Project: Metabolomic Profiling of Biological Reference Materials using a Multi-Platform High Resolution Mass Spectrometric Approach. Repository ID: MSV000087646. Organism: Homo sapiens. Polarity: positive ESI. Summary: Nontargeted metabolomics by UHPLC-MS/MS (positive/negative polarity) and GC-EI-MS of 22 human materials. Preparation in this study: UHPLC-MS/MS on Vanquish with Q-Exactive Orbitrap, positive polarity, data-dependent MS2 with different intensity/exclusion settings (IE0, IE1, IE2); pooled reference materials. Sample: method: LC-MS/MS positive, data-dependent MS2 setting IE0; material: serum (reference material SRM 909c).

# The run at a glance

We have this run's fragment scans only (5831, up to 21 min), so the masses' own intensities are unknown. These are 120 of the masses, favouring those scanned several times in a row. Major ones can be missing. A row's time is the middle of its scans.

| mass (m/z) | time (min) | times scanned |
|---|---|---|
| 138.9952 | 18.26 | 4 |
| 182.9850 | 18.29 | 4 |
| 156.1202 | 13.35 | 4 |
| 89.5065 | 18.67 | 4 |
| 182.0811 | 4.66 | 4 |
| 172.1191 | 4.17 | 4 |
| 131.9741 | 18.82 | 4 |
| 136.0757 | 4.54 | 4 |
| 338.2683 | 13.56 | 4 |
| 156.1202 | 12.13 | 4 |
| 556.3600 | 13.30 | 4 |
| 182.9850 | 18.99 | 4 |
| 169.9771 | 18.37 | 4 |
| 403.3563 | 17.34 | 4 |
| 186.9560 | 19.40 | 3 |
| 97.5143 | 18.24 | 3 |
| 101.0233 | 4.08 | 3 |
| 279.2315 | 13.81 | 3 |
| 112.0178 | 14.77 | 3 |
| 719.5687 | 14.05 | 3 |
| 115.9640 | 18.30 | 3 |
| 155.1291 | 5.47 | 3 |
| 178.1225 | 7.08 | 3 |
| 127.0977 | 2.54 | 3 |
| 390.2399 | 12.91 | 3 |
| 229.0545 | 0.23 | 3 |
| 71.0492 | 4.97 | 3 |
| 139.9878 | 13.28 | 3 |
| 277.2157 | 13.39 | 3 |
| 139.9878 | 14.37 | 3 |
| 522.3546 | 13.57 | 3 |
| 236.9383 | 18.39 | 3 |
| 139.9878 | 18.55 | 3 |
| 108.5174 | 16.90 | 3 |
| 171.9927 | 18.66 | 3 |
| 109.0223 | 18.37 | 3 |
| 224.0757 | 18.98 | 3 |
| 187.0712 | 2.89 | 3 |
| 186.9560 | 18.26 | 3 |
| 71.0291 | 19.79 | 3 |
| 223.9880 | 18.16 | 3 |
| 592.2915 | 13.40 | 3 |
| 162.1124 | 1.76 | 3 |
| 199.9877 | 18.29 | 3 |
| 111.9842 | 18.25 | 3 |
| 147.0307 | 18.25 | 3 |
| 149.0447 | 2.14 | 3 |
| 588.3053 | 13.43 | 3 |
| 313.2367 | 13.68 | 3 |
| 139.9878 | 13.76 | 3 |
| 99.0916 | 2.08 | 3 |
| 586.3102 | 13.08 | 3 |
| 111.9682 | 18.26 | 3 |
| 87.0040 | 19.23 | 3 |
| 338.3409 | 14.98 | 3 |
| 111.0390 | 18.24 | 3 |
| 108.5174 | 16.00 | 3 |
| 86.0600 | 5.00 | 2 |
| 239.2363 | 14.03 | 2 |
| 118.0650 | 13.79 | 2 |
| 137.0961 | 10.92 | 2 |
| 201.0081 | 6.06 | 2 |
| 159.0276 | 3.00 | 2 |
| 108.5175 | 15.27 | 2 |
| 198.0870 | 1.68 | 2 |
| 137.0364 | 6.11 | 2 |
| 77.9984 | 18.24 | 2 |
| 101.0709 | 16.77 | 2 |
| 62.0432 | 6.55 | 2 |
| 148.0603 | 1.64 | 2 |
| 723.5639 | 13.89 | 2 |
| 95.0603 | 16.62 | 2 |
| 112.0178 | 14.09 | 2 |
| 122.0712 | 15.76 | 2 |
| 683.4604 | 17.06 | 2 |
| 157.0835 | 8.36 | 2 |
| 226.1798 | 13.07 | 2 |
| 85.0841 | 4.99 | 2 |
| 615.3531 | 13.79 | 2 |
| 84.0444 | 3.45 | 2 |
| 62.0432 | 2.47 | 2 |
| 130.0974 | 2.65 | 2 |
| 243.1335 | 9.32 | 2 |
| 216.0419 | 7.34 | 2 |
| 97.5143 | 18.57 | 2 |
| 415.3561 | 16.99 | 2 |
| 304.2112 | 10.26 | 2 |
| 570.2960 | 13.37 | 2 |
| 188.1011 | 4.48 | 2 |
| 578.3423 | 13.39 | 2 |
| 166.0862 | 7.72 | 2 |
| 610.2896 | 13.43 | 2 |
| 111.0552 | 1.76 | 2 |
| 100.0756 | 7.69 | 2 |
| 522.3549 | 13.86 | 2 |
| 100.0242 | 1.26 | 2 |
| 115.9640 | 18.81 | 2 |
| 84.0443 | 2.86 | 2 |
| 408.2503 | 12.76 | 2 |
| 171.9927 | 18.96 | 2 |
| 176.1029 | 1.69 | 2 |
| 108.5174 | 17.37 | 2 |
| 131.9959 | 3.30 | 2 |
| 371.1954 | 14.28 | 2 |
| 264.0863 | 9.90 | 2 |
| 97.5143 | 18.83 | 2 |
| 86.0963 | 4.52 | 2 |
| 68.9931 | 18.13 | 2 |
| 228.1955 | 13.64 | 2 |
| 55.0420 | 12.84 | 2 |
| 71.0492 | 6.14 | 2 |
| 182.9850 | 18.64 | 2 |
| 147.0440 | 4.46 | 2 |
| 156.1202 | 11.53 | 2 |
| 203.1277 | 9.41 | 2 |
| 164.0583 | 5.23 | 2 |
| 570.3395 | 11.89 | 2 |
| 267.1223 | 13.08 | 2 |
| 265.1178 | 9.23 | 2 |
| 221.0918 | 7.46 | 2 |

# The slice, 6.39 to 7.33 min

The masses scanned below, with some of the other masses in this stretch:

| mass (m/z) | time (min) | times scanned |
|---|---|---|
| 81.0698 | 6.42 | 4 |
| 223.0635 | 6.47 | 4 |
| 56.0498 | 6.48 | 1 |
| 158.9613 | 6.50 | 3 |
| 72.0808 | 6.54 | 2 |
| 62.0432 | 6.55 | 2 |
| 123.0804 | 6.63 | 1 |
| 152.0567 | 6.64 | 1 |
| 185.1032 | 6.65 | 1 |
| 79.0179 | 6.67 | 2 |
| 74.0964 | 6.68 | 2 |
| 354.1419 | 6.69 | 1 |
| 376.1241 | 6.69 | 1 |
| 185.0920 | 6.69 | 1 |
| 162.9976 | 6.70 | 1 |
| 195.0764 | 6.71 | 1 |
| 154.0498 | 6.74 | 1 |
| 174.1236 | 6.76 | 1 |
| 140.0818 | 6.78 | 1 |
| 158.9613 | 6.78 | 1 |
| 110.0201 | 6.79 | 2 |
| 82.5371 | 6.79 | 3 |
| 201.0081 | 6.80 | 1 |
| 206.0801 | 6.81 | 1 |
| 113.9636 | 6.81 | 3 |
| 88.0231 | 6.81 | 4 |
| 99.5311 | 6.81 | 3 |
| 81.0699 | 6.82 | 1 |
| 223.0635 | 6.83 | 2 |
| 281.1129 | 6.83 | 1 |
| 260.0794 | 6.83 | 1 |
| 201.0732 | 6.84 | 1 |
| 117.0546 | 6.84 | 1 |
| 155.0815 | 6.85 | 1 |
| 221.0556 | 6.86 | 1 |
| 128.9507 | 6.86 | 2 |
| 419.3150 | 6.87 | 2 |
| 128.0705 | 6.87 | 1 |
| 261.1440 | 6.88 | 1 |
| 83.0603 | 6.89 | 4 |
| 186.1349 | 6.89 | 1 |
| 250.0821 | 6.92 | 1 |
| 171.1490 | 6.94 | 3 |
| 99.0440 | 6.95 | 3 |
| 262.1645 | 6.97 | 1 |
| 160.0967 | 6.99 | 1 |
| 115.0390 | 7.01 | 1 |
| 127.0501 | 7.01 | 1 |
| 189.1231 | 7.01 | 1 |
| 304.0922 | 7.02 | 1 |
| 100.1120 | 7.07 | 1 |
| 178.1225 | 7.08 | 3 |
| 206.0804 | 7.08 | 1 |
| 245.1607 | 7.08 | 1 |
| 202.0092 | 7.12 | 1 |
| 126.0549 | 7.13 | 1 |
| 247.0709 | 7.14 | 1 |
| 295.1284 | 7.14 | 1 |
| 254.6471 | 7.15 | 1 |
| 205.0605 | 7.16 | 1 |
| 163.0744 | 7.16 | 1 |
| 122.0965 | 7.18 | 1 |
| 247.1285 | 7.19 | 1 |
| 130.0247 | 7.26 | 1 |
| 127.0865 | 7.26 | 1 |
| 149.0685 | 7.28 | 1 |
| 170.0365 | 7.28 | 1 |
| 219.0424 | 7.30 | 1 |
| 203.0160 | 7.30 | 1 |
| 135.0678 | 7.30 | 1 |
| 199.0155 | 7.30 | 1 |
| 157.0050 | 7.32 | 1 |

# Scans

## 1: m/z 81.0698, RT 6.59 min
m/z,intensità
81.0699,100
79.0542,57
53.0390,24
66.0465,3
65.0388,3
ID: Ion formula C6H9+; adduct and structure open.

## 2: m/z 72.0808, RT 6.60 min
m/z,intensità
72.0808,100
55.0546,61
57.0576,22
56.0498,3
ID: C4H10N+; most likely C4H9N as [M+H]+. No structure assigned.
Fragment ions:
  55.0546 = C4H7+
  56.0498 = C3H6N+
  72.0808 = C4H10N+ (precursor)
Chance of each structure:
  Pyrrolidine, C1CCNC1 as [M+H]+ (0.19)
  1-amino-2-methylpropan-2-ol, CC(C)(O)CN as [M+H-H2O]+ (0.05)
  not listed (0.76)

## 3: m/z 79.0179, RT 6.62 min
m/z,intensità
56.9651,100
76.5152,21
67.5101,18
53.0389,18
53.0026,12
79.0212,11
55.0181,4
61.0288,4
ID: Ion formula C5H3O+; adduct and structure open. This ion alone may not settle the call. Some main peaks are unassigned, so the spectrum may be mixed.

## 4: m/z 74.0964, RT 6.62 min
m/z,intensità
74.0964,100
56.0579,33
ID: Ion formula C4H12N+; adduct and structure open.

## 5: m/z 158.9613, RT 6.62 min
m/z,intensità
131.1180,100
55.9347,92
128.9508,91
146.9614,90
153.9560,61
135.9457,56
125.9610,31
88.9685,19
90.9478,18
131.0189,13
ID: Reads as salt cluster ion.

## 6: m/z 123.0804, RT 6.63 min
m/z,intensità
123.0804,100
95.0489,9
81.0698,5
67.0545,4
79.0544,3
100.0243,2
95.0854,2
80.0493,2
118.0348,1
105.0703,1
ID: Ion formula C8H11O+; adduct and structure open.
Fragment ions:
  67.0545 = C5H7+
  79.0544 = C6H7+
  81.0698 = C6H9+
  95.0489 = C6H7O+
  95.0854 = C7H11+
  105.0703 = C8H9+
  123.0804 = C8H11O+ (precursor)

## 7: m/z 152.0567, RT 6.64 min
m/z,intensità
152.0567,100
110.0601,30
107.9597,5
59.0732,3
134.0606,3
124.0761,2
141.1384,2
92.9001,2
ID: Ion formula C5H6N5O+; adduct and structure open. This scan alone may not settle the call.

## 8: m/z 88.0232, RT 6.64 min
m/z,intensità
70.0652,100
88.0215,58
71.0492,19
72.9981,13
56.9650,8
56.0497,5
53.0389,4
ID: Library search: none. Formula: undetermined.

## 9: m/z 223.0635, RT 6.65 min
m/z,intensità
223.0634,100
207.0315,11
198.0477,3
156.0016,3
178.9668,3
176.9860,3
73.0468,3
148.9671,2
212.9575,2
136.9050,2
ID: Reads as siloxane background ion. This scan alone may not settle the call.

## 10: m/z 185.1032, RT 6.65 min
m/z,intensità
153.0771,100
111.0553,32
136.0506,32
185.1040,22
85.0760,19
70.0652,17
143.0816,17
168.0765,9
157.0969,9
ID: C7H13N4O2+; most likely C7H12N4O2 as [M+H]+. No structure assigned.
Fragment ions:
  70.0652 = C4H8N+
  85.0760 = C4H9N2+
  111.0553 = C5H7N2O+
  136.0506 = C6H6N3O+
  143.0816 = C6H11N2O2+
  153.0771 = C6H9N4O+
  168.0765 = C7H10N3O2+
  185.1040 = C7H13N4O2+ (precursor)

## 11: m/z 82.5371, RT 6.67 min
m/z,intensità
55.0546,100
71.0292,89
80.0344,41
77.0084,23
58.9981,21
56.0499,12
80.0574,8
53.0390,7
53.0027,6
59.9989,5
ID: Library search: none. Formula: undetermined.

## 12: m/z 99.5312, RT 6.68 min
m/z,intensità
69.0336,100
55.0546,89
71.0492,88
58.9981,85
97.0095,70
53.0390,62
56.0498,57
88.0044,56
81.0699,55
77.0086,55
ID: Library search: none. Formula: undetermined.

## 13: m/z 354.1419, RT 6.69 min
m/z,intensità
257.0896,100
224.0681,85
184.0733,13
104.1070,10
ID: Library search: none. Candidate ion formulas, none certain: C12H25N3O7P+ 0.37; C17H21N3NaO4+ 0.21. Fragments with one fitting formula: 104.1070 C5H14NO+.

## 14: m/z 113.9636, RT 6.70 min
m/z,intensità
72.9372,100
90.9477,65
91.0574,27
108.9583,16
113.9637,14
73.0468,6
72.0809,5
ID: Probably not a sample metabolite as such: iron adduct ion, FeC2H4NO+.

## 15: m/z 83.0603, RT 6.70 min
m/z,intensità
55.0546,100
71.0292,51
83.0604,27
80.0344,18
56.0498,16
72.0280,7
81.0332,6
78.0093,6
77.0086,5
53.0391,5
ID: C4H7N2+; most likely C4H6N2 as [M+H]+. No structure assigned.

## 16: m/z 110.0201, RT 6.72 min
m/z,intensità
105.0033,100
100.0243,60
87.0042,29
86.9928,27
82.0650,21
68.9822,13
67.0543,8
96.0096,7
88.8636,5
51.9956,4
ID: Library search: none. Formula: undetermined.

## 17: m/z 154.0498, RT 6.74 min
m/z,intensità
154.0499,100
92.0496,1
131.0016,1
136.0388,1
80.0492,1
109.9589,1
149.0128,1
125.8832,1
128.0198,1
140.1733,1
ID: C7H8NO3+; most likely C7H7NO3 as [M+H]+. No structure assigned.

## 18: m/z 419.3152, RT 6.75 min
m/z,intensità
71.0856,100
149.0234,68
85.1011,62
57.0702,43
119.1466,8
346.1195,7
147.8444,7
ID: C26H43O4+; most likely C26H42O4 as [M+H]+. No structure assigned. Likely class: Benzene and substituted derivatives.
Fragment ions:
  57.0702 = C4H9+
  71.0856 = C5H11+
  85.1011 = C6H13+
  149.0234 = C8H5O3+

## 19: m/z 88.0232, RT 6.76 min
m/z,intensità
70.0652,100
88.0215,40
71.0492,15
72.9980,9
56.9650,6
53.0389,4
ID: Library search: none. Formula: undetermined.

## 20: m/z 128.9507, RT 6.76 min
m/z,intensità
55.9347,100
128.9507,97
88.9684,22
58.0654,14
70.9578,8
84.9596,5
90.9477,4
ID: Reads as inorganic or metal-containing ion.

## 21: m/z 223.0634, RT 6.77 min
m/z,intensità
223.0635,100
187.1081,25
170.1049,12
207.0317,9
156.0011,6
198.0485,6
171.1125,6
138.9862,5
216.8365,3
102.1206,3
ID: Reads as siloxane background ion. This scan alone may not settle the call.

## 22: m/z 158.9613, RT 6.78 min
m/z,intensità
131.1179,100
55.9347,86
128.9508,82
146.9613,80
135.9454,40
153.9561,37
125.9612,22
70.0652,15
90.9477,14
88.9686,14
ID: Reads as salt cluster ion.

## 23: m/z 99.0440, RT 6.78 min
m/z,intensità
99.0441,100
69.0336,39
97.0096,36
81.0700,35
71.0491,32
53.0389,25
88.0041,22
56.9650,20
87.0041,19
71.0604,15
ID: Ion formula C5H7O2+; adduct and structure open.

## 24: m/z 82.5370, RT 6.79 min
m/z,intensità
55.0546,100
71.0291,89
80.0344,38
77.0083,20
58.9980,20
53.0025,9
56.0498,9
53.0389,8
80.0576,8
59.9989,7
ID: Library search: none. Formula: undetermined.

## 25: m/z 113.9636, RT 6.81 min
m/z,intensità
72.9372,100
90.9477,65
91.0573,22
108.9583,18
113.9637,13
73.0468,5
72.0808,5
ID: Probably not a sample metabolite as such: iron adduct ion, FeC2H4NO+.

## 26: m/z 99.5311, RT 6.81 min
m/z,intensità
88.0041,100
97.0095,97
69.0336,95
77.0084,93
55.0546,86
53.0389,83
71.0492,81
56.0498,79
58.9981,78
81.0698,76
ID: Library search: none. Formula: undetermined.

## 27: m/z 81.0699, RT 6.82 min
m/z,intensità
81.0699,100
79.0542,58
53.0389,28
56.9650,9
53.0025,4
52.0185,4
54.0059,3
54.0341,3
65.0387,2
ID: Ion formula C6H9+; adduct and structure open.

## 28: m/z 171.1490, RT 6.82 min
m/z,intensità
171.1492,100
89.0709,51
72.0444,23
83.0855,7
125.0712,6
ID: C9H19N2O+; most likely C9H18N2O as [M+H]+. No structure assigned.
Fragment ions:
  72.0444 = C3H6NO+
  83.0855 = C6H11+
  89.0709 = C3H9N2O+
  171.1492 = C9H19N2O+ (precursor)
Chance of each structure for C9H18N2O [M+H]+:
  3-Cyclohexyl-1,1-dimethylurea, CN(C)C(=O)NC1CCCCC1 (0.28)
  not listed (0.72)

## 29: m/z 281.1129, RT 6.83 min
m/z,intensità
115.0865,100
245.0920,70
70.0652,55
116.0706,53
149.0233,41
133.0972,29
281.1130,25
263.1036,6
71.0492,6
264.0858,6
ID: C13H17N2O5+; most likely C13H16N2O5 as [M+H]+. No structure assigned. Likely class: Benzene and substituted derivatives.
Fragment ions:
  70.0652 = C4H8N+
  71.0492 = C4H7O+
  115.0865 = C5H11N2O+
  116.0706 = C5H10NO2+
  133.0972 = C5H13N2O2+
  149.0233 = C8H5O3+
  245.0920 = C13H13N2O3+
  264.0858 = C13H14NO5+
  281.1130 = C13H17N2O5+ (precursor)
Chance of each structure for C13H16N2O5 [M+H]+:
  NCCCC(NC(=O)c1ccccc1C(=O)O)C(=O)O (0.21)
  not listed (0.79)

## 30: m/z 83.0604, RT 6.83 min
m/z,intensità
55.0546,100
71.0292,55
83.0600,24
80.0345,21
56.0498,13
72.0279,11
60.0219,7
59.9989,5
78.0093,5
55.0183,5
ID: C4H7N2+; most likely C4H6N2 as [M+H]+. No structure assigned.

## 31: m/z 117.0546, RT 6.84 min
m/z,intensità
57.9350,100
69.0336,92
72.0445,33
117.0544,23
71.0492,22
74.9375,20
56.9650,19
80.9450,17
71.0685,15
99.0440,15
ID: C5H9O3+; most likely C5H8O3 as [M+H]+. No structure assigned.

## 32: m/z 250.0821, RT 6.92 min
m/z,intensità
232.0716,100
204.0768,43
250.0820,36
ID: C11H12N3O4+; most likely C11H11N3O4 as [M+H]+. No structure assigned.
Fragment ions:
  204.0768 = C10H10N3O2+
  232.0716 = C11H10N3O3+
  250.0820 = C11H12N3O4+ (precursor)
Chance of each structure for C11H11N3O4 [M+H]+:
  CC(C)c1cc(C(=O)O)nc2[nH]c(=O)[nH]c(=O)c12 (0.21)
  not listed (0.79)

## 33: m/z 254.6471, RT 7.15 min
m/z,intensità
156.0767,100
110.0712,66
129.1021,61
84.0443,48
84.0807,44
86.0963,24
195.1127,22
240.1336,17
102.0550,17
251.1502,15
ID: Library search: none. Formula: undetermined.

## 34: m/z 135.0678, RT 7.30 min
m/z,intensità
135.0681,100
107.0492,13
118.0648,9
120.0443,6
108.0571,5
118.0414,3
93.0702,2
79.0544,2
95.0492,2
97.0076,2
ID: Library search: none. Formula: undetermined. Losses from the precursor: NH3 to 118.0414, HCN to 108.0571. Fragments with one fitting formula: 118.0648 C8H8N+, 107.0492 C7H7O+, 95.0492 C6H7O+, 93.0702 C7H9+, 79.0544 C6H7+.

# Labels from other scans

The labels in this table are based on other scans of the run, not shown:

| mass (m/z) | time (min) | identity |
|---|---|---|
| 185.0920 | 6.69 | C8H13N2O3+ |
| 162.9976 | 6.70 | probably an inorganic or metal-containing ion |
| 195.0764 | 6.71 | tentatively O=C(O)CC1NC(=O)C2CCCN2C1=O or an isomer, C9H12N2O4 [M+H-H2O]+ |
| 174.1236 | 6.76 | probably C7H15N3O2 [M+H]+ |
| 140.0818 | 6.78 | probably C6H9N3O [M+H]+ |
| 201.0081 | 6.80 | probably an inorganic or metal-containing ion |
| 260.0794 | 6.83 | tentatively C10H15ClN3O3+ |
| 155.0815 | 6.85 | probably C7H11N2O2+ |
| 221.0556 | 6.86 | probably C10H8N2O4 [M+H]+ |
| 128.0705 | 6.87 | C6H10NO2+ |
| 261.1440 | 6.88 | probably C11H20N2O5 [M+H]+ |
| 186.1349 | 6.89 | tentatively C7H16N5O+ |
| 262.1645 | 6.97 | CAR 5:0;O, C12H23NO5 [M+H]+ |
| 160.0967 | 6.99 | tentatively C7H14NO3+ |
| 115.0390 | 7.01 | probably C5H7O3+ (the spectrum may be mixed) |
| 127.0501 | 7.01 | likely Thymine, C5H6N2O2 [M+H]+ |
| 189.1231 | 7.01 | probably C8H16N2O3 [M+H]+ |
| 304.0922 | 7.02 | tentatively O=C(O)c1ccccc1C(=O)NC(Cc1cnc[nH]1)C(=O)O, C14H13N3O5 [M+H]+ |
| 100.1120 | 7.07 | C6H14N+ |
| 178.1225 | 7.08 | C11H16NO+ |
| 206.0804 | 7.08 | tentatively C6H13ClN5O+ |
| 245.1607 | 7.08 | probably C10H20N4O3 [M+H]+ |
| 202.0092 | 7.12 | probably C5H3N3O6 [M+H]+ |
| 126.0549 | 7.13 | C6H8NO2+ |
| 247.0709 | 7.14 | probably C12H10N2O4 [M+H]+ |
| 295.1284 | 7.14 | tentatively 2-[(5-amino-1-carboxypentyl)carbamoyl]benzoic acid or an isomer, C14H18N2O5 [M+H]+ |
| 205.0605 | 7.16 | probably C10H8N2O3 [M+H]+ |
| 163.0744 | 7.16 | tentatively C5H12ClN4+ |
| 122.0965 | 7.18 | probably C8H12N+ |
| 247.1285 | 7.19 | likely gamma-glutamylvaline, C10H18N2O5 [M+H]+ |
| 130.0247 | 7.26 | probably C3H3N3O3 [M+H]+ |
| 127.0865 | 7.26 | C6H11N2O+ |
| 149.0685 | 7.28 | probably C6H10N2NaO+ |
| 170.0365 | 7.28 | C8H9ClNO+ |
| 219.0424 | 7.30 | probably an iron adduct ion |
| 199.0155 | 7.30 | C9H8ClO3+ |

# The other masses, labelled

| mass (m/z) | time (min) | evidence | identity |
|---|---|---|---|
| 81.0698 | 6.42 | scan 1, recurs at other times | probably C6H9+ (perhaps background, or a peak's tail) |
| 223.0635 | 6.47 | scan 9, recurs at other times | probably a siloxane background ion (perhaps background, or a peak's tail) |
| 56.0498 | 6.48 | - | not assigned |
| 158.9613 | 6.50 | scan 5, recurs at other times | probably a salt cluster ion (perhaps background, or a peak's tail) |
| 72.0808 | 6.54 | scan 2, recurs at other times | probably C4H9N [M+H]+ (perhaps background, or a peak's tail) |
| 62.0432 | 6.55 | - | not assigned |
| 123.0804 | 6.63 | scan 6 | C8H11O+ |
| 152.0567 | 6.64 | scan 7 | probably C5H6N5O+ |
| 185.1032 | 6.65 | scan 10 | probably C7H12N4O2 [M+H]+ |
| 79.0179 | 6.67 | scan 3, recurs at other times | probably C5H3O+ (the spectrum may be mixed) (perhaps background, or a peak's tail) |
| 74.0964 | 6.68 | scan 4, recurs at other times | probably C4H12N+ (perhaps background, or a peak's tail) |
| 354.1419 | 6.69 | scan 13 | not assigned |
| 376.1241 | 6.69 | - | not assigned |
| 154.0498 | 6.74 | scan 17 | probably C7H7NO3 [M+H]+ |
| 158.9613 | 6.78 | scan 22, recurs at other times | probably a salt cluster ion (perhaps background, or a peak's tail) |
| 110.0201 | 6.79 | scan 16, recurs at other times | not assigned (perhaps background, or a peak's tail) |
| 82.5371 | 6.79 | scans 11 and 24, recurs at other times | not assigned (perhaps background, or a peak's tail) |
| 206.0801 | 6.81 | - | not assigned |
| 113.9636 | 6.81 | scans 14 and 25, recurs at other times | probably an iron adduct ion (perhaps background, or a peak's tail) |
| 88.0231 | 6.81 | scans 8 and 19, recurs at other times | not assigned (perhaps background, or a peak's tail) |
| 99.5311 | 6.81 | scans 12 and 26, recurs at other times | not assigned (perhaps background, or a peak's tail) |
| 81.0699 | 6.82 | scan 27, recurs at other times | probably C6H9+ (perhaps background, or a peak's tail) |
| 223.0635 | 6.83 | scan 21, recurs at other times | probably a siloxane background ion (perhaps background, or a peak's tail) |
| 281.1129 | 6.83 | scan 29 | probably C13H16N2O5 [M+H]+ |
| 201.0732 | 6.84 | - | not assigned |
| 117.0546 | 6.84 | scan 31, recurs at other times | probably C5H8O3 [M+H]+ (perhaps background, or a peak's tail) |
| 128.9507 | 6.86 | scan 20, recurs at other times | probably an inorganic or metal-containing ion (perhaps background, or a peak's tail) |
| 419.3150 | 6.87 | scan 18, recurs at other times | probably C26H42O4 [M+H]+ (perhaps background, or a peak's tail) |
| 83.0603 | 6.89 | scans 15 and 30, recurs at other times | probably C4H6N2 [M+H]+ (perhaps background, or a peak's tail) |
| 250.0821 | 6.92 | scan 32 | probably C11H11N3O4 [M+H]+ |
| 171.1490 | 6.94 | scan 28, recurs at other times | probably C9H18N2O [M+H]+ (perhaps background, or a peak's tail) |
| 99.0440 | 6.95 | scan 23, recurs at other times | probably C5H7O2+ (perhaps background, or a peak's tail) |
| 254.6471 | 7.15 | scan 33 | not assigned |
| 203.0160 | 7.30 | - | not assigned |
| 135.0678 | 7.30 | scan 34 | not assigned |
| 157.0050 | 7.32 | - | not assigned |